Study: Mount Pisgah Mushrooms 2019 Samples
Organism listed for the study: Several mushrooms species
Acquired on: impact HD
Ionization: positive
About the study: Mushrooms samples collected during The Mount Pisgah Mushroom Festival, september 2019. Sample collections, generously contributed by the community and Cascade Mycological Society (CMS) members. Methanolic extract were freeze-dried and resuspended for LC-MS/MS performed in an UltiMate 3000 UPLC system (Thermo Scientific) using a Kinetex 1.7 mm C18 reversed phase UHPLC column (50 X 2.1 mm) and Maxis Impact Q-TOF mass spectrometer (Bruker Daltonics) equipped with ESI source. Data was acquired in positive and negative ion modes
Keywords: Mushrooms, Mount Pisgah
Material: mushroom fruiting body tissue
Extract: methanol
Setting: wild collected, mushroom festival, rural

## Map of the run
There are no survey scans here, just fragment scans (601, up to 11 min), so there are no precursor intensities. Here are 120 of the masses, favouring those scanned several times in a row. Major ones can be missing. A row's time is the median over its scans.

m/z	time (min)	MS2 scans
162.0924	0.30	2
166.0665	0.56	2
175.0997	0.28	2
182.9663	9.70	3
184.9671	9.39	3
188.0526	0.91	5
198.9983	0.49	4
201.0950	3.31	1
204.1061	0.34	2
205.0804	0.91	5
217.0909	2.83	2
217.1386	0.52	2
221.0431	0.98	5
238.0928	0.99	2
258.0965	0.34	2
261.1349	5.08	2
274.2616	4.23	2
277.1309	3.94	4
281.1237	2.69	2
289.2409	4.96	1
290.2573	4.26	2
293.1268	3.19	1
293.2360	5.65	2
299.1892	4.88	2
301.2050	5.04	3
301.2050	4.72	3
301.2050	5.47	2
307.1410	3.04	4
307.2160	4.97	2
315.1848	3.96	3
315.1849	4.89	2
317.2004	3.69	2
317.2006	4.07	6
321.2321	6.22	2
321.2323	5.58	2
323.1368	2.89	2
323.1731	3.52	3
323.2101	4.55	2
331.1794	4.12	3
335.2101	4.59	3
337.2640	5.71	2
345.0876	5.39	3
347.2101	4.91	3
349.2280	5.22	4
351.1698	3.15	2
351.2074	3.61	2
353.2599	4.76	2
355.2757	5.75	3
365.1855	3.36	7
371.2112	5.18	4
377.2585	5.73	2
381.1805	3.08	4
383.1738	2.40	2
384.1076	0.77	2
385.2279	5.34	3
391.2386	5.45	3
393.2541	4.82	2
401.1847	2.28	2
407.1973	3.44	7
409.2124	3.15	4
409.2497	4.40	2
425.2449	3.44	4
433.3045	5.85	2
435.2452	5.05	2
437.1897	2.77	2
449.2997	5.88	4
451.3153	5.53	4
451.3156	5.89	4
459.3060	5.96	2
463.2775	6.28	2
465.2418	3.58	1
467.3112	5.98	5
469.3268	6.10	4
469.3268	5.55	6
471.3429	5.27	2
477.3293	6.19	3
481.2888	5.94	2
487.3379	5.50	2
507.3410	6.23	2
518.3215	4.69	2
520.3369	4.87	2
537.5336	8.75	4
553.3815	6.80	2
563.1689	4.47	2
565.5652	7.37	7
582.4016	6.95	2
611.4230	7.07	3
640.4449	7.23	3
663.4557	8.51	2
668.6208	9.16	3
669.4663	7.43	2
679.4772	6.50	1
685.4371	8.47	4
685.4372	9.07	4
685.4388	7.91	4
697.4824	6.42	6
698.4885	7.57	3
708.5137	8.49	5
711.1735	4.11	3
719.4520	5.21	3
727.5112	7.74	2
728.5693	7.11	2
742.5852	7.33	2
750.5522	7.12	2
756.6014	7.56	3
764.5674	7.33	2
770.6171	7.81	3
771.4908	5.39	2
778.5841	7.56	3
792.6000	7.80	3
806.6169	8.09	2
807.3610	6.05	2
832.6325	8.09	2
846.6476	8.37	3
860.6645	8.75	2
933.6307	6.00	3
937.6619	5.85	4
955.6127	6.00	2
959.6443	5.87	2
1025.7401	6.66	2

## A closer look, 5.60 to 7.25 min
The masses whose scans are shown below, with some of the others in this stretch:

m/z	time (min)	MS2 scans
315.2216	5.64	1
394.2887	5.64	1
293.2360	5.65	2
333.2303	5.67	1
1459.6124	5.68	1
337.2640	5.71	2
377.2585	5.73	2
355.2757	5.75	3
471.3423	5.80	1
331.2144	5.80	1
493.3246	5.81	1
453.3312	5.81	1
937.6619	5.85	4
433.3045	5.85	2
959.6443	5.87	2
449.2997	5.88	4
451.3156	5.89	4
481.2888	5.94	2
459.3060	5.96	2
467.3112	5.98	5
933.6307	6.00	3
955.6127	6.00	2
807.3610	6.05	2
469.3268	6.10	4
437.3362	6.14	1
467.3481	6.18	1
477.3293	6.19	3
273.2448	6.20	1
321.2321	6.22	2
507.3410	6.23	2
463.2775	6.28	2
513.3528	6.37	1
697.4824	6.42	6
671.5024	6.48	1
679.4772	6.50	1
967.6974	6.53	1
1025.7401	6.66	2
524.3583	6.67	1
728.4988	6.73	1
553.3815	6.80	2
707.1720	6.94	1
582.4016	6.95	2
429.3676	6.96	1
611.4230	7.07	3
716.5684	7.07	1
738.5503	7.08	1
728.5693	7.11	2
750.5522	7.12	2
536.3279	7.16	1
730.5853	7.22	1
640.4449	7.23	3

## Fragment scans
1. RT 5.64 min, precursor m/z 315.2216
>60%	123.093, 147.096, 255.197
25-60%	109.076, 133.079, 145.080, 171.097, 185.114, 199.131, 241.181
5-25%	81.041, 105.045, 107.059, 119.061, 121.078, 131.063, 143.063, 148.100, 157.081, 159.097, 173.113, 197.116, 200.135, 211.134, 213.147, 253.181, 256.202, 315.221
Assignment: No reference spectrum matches. No formula scored well. Small ions: 109.076 C6H9N2+, 107.059 C6H7N2+, 105.045 C6H5N2+.

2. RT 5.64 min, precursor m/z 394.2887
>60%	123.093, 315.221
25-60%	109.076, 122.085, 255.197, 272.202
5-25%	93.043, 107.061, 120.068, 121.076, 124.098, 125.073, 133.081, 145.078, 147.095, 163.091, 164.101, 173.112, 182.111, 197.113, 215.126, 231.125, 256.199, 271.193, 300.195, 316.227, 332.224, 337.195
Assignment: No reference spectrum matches. No formula scored well. Small ions: 121.076 C7H9N2+, 109.076 C6H9N2+.

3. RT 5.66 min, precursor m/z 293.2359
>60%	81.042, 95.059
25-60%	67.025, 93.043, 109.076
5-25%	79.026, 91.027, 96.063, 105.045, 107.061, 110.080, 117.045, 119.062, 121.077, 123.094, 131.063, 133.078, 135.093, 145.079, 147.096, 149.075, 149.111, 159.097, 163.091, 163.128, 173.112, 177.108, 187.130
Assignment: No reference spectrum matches. No formula scored well. Small ions: 107.061 C6H7N2+.

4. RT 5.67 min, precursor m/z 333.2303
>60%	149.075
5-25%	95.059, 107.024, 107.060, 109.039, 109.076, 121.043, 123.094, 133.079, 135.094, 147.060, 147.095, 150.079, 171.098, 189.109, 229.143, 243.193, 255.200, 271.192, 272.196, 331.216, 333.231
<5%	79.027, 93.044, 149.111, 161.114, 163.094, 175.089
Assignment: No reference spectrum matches. No formula scored well. Small ions: 109.076 C6H9N2+, 109.039 C5H5N2O+, 107.060 C6H7N2+.

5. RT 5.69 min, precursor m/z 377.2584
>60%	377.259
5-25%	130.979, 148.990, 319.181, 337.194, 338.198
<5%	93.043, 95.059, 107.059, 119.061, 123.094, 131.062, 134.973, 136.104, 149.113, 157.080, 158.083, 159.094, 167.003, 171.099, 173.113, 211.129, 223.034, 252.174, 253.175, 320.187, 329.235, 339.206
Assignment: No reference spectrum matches. No formula scored well. Small ions: 119.061 C7H7N2+.

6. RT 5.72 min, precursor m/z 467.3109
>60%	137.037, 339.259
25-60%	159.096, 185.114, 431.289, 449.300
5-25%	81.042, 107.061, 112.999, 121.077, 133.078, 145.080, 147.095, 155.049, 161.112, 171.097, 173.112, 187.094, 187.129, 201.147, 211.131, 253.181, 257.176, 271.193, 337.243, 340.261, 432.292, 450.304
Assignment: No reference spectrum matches. No formula scored well. Precursor loses H2O to 449.300, 2 H2O to 431.289.

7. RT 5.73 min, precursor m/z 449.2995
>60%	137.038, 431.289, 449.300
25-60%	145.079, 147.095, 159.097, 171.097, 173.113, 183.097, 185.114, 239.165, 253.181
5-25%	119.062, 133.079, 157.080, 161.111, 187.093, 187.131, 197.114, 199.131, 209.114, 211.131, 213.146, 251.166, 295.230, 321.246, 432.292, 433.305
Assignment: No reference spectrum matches. No formula scored well. Precursor loses H2O to 431.289.

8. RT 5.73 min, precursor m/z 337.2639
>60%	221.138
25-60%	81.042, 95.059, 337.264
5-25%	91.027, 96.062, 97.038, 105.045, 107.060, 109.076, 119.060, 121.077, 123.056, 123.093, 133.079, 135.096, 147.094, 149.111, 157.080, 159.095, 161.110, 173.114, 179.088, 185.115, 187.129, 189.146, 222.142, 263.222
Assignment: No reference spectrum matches. No formula scored well. Small ions: 119.060 C7H7N2+, 109.076 C6H9N2+, 107.060 C6H7N2+, 105.045 C6H5N2+.

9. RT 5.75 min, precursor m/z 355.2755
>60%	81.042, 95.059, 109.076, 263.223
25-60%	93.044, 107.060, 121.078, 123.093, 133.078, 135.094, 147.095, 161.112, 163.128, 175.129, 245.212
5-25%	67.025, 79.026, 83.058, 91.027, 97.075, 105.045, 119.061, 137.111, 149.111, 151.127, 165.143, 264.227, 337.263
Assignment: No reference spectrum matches. No formula scored well. Precursor loses H2O to 337.263. Small ions: 109.076 C6H9N2+, 107.060 C6H7N2+, 105.045 C6H5N2+.

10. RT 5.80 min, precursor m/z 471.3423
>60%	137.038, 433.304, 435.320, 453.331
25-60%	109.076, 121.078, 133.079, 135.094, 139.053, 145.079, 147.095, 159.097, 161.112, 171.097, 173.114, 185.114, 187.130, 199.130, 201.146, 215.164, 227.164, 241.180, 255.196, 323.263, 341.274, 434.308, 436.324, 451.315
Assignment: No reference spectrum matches. No formula scored well. Precursor loses H2O to 453.331, 2 H2O to 435.320. Small ions: 109.076 C6H9N2+.

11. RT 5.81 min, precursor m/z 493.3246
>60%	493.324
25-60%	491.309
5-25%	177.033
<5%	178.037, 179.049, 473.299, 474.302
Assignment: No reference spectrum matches. Tentative formulas, best first: C22H45N4O8+, score 0.12.

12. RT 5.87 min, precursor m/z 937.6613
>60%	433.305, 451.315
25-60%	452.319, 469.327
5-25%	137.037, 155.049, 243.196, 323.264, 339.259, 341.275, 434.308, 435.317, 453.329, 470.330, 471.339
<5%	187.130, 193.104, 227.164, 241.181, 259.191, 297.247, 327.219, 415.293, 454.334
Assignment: Best ion formula, uncertain: C60H89O8+. Another ion of the same compound would help confirm this. Some main peaks are unassigned, so the spectrum may be mixed.

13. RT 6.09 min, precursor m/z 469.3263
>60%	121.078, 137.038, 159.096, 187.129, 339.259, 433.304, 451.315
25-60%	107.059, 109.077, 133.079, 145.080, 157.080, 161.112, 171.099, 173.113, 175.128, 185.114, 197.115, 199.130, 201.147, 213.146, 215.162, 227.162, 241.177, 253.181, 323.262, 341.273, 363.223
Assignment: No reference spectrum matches. No formula scored well. Precursor loses H2O to 451.315, 2 H2O to 433.304. Small ions: 109.077 C6H9N2+.

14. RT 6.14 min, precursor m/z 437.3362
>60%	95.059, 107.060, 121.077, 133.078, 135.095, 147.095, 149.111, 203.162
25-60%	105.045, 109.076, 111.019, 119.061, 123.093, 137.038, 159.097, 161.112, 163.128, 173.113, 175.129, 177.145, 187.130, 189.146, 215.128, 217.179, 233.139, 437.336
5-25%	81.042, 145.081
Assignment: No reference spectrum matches. No formula scored well. Small ions: 111.019 C4H3N2O2+, 109.076 C6H9N2+, 107.060 C6H7N2+, 105.045 C6H5N2+.

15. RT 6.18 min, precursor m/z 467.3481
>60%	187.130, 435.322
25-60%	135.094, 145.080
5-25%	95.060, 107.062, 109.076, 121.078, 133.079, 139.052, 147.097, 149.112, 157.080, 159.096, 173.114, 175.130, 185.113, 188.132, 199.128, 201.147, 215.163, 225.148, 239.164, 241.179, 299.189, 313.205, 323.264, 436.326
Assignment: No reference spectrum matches. No formula scored well. Precursor loses CH4O to 435.322. Small ions: 109.076 C6H9N2+, 95.060 C5H7N2+.

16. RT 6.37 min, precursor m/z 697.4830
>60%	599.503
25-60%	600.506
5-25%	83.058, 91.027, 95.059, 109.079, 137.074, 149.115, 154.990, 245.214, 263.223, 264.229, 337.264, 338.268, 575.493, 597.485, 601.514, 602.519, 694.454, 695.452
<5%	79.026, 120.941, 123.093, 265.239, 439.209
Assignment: Fragments: 599.503 C39H67O4+, 597.485 C39H65O4+, 263.223 C14H31O4+, 154.990 C6H4O3P+. Likely formula C39H69O8P ([M+H]+, ion C39H70O8P+). Estimated probability 0.91. Likely class: Glycerophospholipids.

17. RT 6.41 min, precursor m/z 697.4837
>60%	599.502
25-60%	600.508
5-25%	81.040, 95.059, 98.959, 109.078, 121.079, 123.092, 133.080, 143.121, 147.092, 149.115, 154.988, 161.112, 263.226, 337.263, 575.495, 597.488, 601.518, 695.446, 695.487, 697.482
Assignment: Peaks explained: 601.518 C39H69O4+, 599.502 C39H67O4+. Likely formula C39H69O8P ([M+H]+, ion C39H70O8P+). Estimated probability 0.91. Likely class: Glycerophospholipids.

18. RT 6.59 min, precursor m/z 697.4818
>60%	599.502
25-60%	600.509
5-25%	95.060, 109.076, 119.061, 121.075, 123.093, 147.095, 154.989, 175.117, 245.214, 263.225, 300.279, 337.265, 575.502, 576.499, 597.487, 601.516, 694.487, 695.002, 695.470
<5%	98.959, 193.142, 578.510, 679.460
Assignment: Likely formula C39H69O8P ([M+H]+, ion C39H70O8P+). Estimated probability 0.91. Likely class: Glycerophospholipids.

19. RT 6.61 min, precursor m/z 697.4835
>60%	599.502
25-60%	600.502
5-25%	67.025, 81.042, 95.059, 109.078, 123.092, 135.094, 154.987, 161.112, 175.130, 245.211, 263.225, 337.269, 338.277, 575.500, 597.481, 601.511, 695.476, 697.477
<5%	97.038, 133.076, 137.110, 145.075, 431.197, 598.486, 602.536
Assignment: Fragments: 599.502 C39H67O4+, 245.211 C14H29O3+. Likely formula C39H69O8P ([M+H]+, ion C39H70O8P+). Estimated probability 0.92. Likely class: Glycerophospholipids.

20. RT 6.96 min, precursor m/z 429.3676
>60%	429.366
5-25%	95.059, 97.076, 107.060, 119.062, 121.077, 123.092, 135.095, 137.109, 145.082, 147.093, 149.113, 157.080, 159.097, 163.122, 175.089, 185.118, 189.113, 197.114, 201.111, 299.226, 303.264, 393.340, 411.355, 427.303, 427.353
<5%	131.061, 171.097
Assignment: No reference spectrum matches. No formula scored well. Precursor loses H2O to 411.355. Small ions: 163.122 C10H15N2+, 123.092 C7H11N2+, 107.060 C6H7N2+, 97.076 C5H9N2+.

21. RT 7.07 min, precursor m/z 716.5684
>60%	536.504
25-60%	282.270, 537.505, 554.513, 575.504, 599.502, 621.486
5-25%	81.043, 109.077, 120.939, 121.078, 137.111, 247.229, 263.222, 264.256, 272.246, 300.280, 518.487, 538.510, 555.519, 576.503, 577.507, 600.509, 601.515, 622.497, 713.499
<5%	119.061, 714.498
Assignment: Fragments: 575.504 C37H67O4+, 536.504 C34H66NO3+. Likely formula C40H77NO9 ([M+H]+, ion C40H78NO9+). Estimated probability 0.84. Likely class: Sphingolipids.

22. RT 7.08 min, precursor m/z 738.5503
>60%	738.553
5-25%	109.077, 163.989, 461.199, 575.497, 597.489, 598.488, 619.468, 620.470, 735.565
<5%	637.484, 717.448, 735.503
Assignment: Appears at about the same time as scan 21, and the two masses fit one molecule, C40H77NO9, as [M+H]+ there and [M+Na]+ here. So this ion is probably C40H77NNaO9+.

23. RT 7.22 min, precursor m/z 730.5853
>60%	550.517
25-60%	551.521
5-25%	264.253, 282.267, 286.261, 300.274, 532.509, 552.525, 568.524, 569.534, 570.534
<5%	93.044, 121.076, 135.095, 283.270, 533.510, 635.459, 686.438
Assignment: Assigned ions: 550.517 C35H68NO3+, 532.509 C35H66NO2+. Likely formula C41H79NO9 ([M+H]+, ion C41H80NO9+). Estimated probability 0.88.

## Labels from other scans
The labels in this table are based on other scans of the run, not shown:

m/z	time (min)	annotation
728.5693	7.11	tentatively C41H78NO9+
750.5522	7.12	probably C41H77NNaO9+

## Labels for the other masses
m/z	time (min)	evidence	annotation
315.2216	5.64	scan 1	not assigned
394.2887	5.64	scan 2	not assigned
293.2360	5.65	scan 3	not assigned
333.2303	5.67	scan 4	not assigned
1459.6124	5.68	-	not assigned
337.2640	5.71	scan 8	not assigned
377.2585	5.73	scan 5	not assigned
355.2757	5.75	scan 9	not assigned
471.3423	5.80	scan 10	not assigned
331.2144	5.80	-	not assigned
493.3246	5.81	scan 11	not assigned
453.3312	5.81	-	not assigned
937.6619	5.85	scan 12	tentatively C60H89O8+ (the spectrum may be mixed)
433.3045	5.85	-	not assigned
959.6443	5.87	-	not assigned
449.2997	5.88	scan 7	not assigned
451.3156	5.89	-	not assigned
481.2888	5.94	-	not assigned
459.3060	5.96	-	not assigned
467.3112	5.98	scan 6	not assigned
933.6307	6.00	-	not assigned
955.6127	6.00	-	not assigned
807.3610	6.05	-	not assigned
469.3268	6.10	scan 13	not assigned
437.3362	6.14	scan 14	not assigned
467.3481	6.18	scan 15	not assigned
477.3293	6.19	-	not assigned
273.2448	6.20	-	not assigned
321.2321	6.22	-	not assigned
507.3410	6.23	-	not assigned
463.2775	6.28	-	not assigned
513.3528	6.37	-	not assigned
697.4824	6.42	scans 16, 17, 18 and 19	probably C39H69O8P [M+H]+
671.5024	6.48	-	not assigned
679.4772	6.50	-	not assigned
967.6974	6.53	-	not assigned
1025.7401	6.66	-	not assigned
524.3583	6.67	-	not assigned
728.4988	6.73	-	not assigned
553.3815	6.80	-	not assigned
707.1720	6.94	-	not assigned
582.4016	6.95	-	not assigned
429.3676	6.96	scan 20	not assigned
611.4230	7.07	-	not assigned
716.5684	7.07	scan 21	probably C40H77NO9 [M+H]+
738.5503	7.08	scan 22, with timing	probably [M+Na]+ of the molecule that gives 716.5684 (C40H77NO9)
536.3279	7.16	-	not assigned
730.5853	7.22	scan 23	probably C41H79NO9 [M+H]+
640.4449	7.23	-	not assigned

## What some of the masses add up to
- At 7.07 min, 2 masses probably come from one molecule, C40H77NO9: 716.5684 [M+H]+ and 738.5503 [M+Na]+.